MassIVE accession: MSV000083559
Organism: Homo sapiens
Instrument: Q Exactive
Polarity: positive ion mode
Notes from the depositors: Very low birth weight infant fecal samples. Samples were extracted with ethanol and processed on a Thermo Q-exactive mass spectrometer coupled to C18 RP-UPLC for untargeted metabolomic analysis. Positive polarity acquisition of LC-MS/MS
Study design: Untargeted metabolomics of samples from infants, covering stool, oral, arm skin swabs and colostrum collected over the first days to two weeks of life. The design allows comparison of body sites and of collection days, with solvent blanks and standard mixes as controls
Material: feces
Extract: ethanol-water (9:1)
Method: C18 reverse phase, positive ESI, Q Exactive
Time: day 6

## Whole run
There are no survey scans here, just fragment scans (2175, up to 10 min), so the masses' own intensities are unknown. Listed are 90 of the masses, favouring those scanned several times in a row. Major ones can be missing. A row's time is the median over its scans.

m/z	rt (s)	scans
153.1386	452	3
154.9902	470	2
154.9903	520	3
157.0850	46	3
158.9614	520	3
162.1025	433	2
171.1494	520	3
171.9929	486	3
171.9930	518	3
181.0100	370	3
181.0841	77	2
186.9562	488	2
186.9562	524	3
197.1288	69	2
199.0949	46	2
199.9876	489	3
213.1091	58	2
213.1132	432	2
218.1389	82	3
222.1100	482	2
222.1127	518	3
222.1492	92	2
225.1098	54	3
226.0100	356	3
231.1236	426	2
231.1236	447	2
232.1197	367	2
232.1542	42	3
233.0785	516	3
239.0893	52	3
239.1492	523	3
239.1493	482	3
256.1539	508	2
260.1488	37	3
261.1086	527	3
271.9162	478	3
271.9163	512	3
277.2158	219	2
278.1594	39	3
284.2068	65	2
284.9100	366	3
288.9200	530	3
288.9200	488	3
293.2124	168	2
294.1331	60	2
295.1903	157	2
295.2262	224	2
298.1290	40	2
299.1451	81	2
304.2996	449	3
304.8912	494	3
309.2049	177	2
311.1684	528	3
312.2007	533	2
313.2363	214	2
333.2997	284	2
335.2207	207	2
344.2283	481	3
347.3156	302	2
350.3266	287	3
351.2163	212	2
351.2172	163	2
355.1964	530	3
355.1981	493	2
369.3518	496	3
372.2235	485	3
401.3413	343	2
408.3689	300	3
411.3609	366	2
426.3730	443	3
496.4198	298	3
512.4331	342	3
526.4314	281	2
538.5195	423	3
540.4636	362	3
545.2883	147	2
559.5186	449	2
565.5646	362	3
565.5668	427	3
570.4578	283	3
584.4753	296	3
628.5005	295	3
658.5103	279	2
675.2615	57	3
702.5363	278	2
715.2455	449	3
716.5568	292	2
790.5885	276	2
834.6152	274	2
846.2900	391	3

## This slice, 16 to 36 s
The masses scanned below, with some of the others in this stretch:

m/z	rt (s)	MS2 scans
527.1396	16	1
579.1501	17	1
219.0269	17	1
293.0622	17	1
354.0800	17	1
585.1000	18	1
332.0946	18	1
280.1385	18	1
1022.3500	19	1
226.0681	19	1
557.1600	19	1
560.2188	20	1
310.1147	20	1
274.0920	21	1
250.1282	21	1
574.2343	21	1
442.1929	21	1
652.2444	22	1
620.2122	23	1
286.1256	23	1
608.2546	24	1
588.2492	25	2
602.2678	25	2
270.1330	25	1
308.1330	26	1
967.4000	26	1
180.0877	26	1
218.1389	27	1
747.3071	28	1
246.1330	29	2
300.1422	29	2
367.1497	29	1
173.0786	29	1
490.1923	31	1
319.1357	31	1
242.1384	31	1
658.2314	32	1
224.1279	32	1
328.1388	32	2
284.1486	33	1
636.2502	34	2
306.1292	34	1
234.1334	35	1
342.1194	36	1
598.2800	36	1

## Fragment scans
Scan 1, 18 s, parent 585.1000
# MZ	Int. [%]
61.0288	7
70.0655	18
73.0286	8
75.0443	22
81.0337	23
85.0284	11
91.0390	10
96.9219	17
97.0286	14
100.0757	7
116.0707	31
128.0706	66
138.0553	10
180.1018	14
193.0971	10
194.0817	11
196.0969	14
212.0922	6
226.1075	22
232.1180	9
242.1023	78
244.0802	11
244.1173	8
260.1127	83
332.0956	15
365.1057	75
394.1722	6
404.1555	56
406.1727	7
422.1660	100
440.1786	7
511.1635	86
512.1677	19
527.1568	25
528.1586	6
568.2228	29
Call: Small ions: 138.0553 C7H8NO2+, 116.0707 C5H10NO2+, 100.0757 C5H10NO+, 97.0286 C5H5O2+, 91.0390 C3H7O3+, 85.0284 C4H5O2+, 81.0337 C5H5O+, 75.0443 C3H7O2+, 73.0286 C3H5O2+, 70.0655 C4H8N+, 61.0288 C2H5O2+.

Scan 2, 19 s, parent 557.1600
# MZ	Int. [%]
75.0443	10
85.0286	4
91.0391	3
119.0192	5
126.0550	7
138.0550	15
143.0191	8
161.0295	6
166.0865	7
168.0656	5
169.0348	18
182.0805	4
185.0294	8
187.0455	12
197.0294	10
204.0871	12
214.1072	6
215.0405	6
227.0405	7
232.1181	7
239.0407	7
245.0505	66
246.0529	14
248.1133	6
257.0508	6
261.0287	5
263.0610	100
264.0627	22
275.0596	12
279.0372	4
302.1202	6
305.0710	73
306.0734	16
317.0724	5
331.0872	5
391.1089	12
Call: Ranked ion formulas (unconfirmed): C23H29N2O14+ 0.27. Small ions: 126.0550 C6H8NO2+, 75.0443 C3H7O2+.

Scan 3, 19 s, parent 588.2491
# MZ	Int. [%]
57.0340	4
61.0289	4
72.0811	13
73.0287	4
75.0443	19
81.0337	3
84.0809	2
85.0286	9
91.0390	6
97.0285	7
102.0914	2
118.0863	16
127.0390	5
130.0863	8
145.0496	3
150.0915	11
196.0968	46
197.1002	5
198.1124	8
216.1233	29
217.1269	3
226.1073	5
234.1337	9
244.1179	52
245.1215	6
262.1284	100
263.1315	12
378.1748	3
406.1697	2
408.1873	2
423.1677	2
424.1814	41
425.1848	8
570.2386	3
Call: Likely formula C23H41NO16 ([M+H]+, ion C23H42NO16+).
Peak assignments:
  61.0289 = C2H5O2+
  72.0811 = C4H10N+
  75.0443 = C3H7O2+
  85.0286 = C4H5O2+
  91.0390 = C3H7O3+
  97.0285 = C5H5O2+
  118.0863 = C5H12NO2+
  127.0390 = C6H7O3+
  130.0863 = C6H12NO2+
  150.0915 = C9H12NO+
  196.0968 = C10H14NO3+
  198.1124 = C10H16NO3+
  216.1233 = C10H18NO4+
  226.1073 = C11H16NO4+
  234.1337 = C10H20NO5+
  244.1179 = C11H18NO5+
  262.1284 = C11H20NO6+
  424.1814 = C17H30NO11+

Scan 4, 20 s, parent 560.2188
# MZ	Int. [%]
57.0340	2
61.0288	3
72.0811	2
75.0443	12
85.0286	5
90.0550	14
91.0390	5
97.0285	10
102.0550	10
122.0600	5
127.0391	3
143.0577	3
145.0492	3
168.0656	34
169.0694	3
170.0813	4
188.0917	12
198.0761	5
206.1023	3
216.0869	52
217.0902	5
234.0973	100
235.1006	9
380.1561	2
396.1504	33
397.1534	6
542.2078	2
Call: Likely formula C21H37NO16 ([M+H]+, ion C21H38NO16+). Likely class: Organooxygen compounds.
Peak assignments:
  75.0443 = C3H7O2+
  85.0286 = C4H5O2+
  90.0550 = C3H8NO2+
  91.0390 = C3H7O3+
  97.0285 = C5H5O2+
  102.0550 = C4H8NO2+
  122.0600 = C7H8NO+
  168.0656 = C8H10NO3+
  170.0813 = C8H12NO3+
  188.0917 = C8H14NO4+
  198.0761 = C9H12NO4+
  216.0869 = C9H14NO5+
  234.0973 = C9H16NO6+
  396.1504 = C15H26NO11+

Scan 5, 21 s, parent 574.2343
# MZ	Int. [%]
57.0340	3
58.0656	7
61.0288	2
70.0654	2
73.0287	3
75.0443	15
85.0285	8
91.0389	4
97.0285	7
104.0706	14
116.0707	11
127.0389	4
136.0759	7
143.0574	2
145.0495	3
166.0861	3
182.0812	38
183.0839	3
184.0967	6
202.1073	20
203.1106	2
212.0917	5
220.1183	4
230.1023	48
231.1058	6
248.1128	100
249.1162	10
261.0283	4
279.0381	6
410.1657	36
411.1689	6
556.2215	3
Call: Likely formula C22H39NO16 ([M+H]+, ion C22H40NO16+).
Peak assignments:
  58.0656 = C3H8N+
  75.0443 = C3H7O2+
  85.0285 = C4H5O2+
  97.0285 = C5H5O2+
  104.0706 = C4H10NO2+
  116.0707 = C5H10NO2+
  136.0759 = C8H10NO+
  182.0812 = C9H12NO3+
  184.0967 = C9H14NO3+
  202.1073 = C9H16NO4+
  212.0917 = C10H14NO4+
  230.1023 = C10H16NO5+
  248.1128 = C10H18NO6+
  410.1657 = C16H28NO11+

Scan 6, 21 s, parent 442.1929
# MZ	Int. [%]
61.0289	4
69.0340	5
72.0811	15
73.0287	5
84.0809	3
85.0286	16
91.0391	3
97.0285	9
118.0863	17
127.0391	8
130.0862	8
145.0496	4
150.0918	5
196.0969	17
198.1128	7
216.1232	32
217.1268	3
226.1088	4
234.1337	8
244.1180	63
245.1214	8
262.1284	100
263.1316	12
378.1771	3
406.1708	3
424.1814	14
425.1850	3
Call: Likely formula C17H31NO12 ([M+H]+, ion C17H32NO12+).
Peak assignments:
  69.0340 = C4H5O+
  72.0811 = C4H10N+
  73.0287 = C3H5O2+
  85.0286 = C4H5O2+
  97.0285 = C5H5O2+
  118.0863 = C5H12NO2+
  127.0391 = C6H7O3+
  130.0862 = C6H12NO2+
  145.0496 = C6H9O4+
  150.0918 = C9H12NO+
  196.0969 = C10H14NO3+
  198.1128 = C10H16NO3+
  216.1232 = C10H18NO4+
  234.1337 = C10H20NO5+
  244.1180 = C11H18NO5+
  262.1284 = C11H20NO6+
  424.1814 = C17H30NO11+ loss of H2O

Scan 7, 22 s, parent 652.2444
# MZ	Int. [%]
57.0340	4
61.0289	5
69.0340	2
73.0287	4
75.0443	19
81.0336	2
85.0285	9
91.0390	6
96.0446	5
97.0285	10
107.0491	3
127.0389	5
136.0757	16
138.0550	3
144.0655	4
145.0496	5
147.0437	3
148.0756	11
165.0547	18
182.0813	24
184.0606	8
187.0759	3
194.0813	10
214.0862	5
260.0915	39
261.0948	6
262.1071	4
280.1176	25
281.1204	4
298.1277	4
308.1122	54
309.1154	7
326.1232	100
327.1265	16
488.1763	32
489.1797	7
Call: Ion formula C27H42NO17+; adduct and structure open.
Peak assignments:
  61.0289 = C2H5O2+
  75.0443 = C3H7O2+
  85.0285 = C4H5O2+
  91.0390 = C3H7O3+
  96.0446 = C5H6NO+
  97.0285 = C5H5O2+
  127.0389 = C6H7O3+
  136.0757 = C8H10NO+
  144.0655 = C6H10NO3+
  145.0496 = C6H9O4+
  148.0756 = C9H10NO+
  165.0547 = C9H9O3+
  182.0813 = C9H12NO3+
  184.0606 = C8H10NO4+
  194.0813 = C10H12NO3+
  214.0862 = C13H12NO2+
  260.0915 = C14H14NO4+
  280.1176 = C14H18NO5+
  298.1277 = C14H20NO6+
  308.1122 = C15H18NO6+
  326.1232 = C15H20NO7+
  488.1763 = C21H30NO12+

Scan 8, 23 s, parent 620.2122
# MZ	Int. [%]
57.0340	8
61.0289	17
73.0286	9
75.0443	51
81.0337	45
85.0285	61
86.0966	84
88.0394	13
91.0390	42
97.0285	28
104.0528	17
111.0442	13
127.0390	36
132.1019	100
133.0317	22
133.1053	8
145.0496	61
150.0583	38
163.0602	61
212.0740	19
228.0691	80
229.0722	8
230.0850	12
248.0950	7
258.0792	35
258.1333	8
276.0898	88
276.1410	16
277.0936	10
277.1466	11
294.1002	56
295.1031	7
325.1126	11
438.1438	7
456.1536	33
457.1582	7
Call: Small ions: 111.0442 C6H7O2+, 97.0285 C5H5O2+, 91.0390 C3H7O3+, 88.0394 C3H6NO2+, 86.0966 C5H12N+, 85.0285 C4H5O2+, 81.0337 C5H5O+, 75.0443 C3H7O2+, 73.0286 C3H5O2+, 61.0289 C2H5O2+, 57.0340 C3H5O+.

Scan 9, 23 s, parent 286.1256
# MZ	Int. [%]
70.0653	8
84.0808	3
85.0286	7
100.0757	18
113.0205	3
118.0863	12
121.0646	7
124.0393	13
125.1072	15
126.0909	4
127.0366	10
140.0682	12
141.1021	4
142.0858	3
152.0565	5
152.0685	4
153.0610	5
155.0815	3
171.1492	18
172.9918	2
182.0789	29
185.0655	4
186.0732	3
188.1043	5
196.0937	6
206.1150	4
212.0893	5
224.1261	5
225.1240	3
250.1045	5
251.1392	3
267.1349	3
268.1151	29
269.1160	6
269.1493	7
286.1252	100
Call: Ion formula C11H21NNaO6+; adduct and structure open. This ion alone may not settle the call.
Peak assignments:
  70.0653 = C4H8N+
  84.0808 = C5H10N+
  85.0286 = C4H5O2+
  100.0757 = C5H10NO+
  113.0205 = C3H6NaO3+
  118.0863 = C5H12NO2+
  121.0646 = C8H9O+
  124.0393 = C6H6NO2+
  126.0909 = C7H12NO+
  127.0366 = C4H8NaO3+
  140.0682 = C5H11NNaO2+
  142.0858 = C7H12NO2+
  152.0685 = C6H11NNaO2+
  182.0789 = C7H13NNaO3+
  186.0732 = C6H13NNaO4+
  196.0937 = C8H15NNaO3+ loss of C3H6O3
  206.1150 = C10H17NNaO2+ loss of CH4O4
  212.0893 = C8H15NNaO4+ loss of C3H6O2
  224.1261 = C10H19NNaO3+ loss of CH2O3
  268.1151 = C11H19NNaO5+ loss of H2O
  286.1252 = precursor

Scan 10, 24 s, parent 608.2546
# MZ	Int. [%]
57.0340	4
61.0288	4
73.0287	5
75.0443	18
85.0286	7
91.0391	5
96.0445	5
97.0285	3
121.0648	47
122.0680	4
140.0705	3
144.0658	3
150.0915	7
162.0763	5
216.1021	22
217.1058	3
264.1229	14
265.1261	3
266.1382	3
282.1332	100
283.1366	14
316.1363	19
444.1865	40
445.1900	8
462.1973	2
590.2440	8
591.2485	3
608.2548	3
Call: Ion formula C26H42NO15+; adduct and structure open. Likely class: Organooxygen compounds.
Peak assignments:
  57.0340 = C3H5O+
  61.0288 = C2H5O2+
  73.0287 = C3H5O2+
  75.0443 = C3H7O2+
  85.0286 = C4H5O2+
  91.0391 = C3H7O3+
  96.0445 = C5H6NO+
  121.0648 = C8H9O+
  150.0915 = C9H12NO+
  162.0763 = C6H12NO4+
  216.1021 = C13H14NO2+
  264.1229 = C14H18NO4+
  282.1332 = C14H20NO5+
  444.1865 = C20H30NO10+
  590.2440 = C26H40NO14+ loss of H2O
  608.2548 = precursor

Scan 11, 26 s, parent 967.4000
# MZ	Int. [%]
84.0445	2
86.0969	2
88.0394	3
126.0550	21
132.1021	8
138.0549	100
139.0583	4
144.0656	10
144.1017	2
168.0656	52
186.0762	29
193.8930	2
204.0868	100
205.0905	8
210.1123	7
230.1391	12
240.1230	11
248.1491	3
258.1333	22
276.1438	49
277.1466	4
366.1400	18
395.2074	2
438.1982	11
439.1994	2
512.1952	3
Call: Small ions: 144.0656 C6H10NO3+, 132.1021 C6H14NO2+.

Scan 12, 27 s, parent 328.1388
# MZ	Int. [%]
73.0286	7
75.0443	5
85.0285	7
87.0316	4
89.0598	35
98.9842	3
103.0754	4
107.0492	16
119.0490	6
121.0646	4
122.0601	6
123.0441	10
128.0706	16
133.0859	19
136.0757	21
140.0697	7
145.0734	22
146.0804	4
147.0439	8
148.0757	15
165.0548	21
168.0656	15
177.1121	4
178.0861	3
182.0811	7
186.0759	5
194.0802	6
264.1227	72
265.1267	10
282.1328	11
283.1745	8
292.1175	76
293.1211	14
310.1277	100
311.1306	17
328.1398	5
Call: Likely formula C15H21NO7 ([M+H]+, ion C15H22NO7+).
Peak assignments:
  73.0286 = C3H5O2+
  75.0443 = C3H7O2+
  85.0285 = C4H5O2+
  89.0598 = C4H9O2+
  103.0754 = C5H11O2+
  107.0492 = C7H7O+
  119.0490 = C8H7O+
  121.0646 = C8H9O+
  122.0601 = C7H8NO+
  123.0441 = C7H7O2+
  128.0706 = C6H10NO2+
  133.0859 = C6H13O3+
  136.0757 = C8H10NO+
  140.0697 = C7H10NO2+
  147.0439 = C9H7O2+
  148.0757 = C9H10NO+
  165.0548 = C9H9O3+
  168.0656 = C8H10NO3+
  182.0811 = C9H12NO3+
  186.0759 = C8H12NO4+
  194.0802 = C10H12NO3+
  264.1227 = C14H18NO4+ loss of CH2O2 + H2O
  282.1328 = C14H20NO5+ loss of CH2O2
  292.1175 = C15H18NO5+ loss of 2 H2O
  310.1277 = C15H20NO6+ loss of H2O
  328.1398 = precursor
Possible structures for C15H21NO7 [M+H]+ (probability):
  CC1OC(O)(CNC(Cc2ccc(O)cc2)C(=O)O)C(O)C1O (in silico) 10%
  CC1OC(NC(Cc2ccc(O)cc2)C(=O)O)C(O)C(O)C1O 4%
  other 86%

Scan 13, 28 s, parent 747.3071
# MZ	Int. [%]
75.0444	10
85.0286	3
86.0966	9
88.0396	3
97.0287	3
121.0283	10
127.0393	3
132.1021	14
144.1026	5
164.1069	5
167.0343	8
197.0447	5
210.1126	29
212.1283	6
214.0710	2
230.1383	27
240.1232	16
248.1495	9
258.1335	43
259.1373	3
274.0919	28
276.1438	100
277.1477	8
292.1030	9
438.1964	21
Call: Small ions: 144.1026 C7H14NO2+, 132.1021 C6H14NO2+, 86.0966 C5H12N+, 75.0444 C3H7O2+.

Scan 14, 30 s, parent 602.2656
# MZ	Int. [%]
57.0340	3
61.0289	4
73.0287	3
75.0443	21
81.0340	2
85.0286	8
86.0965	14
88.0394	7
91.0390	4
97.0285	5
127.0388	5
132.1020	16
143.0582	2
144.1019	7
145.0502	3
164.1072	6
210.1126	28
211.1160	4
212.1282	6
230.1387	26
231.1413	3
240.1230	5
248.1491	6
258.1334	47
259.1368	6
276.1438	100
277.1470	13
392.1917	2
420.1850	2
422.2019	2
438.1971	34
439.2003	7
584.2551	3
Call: Ion formula C24H44NO16+; adduct and structure open.
Peak assignments:
  75.0443 = C3H7O2+
  85.0286 = C4H5O2+
  86.0965 = C5H12N+
  88.0394 = C3H6NO2+
  91.0390 = C3H7O3+
  97.0285 = C5H5O2+
  127.0388 = C6H7O3+
  132.1020 = C6H14NO2+
  144.1019 = C7H14NO2+
  164.1072 = C10H14NO+
  210.1126 = C11H16NO3+
  212.1282 = C11H18NO3+
  230.1387 = C11H20NO4+
  240.1230 = C12H18NO4+
  248.1491 = C11H22NO5+
  258.1334 = C12H20NO5+
  276.1438 = C12H22NO6+
  438.1971 = C18H32NO11+

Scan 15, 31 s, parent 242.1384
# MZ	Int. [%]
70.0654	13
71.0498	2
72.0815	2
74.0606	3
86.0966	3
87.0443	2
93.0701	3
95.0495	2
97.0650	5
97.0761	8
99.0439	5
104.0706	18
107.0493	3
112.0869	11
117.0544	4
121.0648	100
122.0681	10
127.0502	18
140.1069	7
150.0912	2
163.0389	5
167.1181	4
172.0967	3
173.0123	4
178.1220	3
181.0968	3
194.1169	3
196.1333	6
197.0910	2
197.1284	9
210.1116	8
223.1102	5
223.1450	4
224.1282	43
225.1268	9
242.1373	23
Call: Likely formula C12H19NO4 ([M+H]+, ion C12H20NO4+).
Peak assignments:
  70.0654 = C4H8N+
  97.0650 = C6H9O+
  99.0439 = C5H7O2+
  104.0706 = C4H10NO2+
  121.0648 = C8H9O+
  140.1069 = C8H14NO+
  196.1333 = C11H18NO2+ loss of CH2O2
  210.1116 = C11H16NO3+ loss of CH4O
  224.1282 = C12H18NO3+ loss of H2O
  242.1373 = precursor

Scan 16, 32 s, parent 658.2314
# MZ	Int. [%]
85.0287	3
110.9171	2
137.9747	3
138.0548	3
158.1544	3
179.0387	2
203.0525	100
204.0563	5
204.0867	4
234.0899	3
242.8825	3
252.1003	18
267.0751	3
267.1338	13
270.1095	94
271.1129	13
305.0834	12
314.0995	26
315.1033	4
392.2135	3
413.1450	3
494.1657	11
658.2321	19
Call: Likely formula C27H41NO16 ([M+Na]+, ion C27H41NNaO16+). Likely class: Organooxygen compounds. This ion alone may not settle the call.
Peak assignments:
  203.0525 = C6H12NaO6+
  252.1003 = C14H15NNaO2+
  270.1095 = C14H17NNaO3+
  305.0834 = C10H18NaO9+
  314.0995 = C15H17NNaO5+
  494.1657 = C21H29NNaO11+
  658.2321 = precursor

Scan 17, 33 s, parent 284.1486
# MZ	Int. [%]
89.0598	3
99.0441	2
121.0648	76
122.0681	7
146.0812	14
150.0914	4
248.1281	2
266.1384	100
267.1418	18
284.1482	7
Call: Likely formula C14H21NO5 ([M+H]+, ion C14H22NO5+).
Peak assignments:
  121.0648 = C8H9O+
  146.0812 = C6H12NO3+
  150.0914 = C9H12NO+
  266.1384 = C14H20NO4+ loss of H2O
  284.1482 = precursor

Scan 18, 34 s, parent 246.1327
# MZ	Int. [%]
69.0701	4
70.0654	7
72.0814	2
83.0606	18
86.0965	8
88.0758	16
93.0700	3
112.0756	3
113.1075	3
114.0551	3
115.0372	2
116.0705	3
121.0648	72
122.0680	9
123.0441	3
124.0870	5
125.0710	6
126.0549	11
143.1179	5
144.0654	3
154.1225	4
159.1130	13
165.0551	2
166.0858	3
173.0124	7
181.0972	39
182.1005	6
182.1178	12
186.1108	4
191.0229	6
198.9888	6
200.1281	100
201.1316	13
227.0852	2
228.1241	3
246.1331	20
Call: Likely formula C11H19NO5 ([M+H]+, ion C11H20NO5+). Likely class: Carboxylic acids and derivatives. This scan alone may not settle the call.
Peak assignments:
  69.0701 = C5H9+
  70.0654 = C4H8N+
  86.0965 = C5H12N+
  88.0758 = C4H10NO+
  121.0648 = C8H9O+
  126.0549 = C6H8NO2+
  154.1225 = C9H16NO+ loss of C2H4O4
  182.1178 = C10H16NO2+ loss of CH2O2 + H2O
  200.1281 = C10H18NO3+ loss of CH2O2
  246.1331 = precursor

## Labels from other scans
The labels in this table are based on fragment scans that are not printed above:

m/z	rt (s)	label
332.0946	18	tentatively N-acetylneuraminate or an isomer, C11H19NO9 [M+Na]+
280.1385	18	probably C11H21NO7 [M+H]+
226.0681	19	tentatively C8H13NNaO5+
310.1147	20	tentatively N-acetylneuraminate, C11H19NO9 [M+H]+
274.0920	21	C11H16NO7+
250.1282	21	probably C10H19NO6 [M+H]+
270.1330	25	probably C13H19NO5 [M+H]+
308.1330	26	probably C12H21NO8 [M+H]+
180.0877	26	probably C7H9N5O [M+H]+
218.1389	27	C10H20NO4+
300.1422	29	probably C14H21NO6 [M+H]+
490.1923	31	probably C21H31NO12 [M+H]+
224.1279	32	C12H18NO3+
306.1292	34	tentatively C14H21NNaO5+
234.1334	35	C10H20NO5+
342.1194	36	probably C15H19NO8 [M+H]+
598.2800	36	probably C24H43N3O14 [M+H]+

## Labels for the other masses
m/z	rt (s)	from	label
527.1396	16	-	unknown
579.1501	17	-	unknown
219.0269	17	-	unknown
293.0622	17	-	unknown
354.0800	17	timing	probably [M+2Na-H]+ of the molecule that gives 310.1147 (tentatively N-acetylneuraminate)
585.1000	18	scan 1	unknown
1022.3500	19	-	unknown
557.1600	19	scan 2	unknown
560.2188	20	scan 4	probably C21H37NO16 [M+H]+
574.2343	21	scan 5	probably C22H39NO16 [M+H]+
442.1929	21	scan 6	probably C17H31NO12 [M+H]+
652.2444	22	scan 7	C27H42NO17+
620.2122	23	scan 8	unknown
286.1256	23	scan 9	probably C11H21NNaO6+
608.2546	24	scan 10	C26H42NO15+
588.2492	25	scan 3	probably C23H41NO16 [M+H]+
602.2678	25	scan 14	C24H44NO16+
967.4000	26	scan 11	unknown
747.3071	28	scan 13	unknown
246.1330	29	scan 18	probably C11H19NO5 [M+H]+
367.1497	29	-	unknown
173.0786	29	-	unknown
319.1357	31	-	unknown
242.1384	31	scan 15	probably C12H19NO4 [M+H]+
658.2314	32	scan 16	probably C27H41NO16 [M+Na]+
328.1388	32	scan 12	probably C15H21NO7 [M+H]+
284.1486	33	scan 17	probably C14H21NO5 [M+H]+
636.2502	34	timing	probably [M+H]+ of the molecule that gives 658.2314 (C27H41NO16)

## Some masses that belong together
- At 20 s, 2 masses probably come from one molecule, tentatively N-acetylneuraminate (C11H19NO9): 310.1147 [M+H]+ and 354.0800 [M+2Na-H]+.
- At 32 s, 2 masses probably come from one molecule, C27H41NO16: 658.2314 [M+Na]+ and 636.2502 [M+H]+.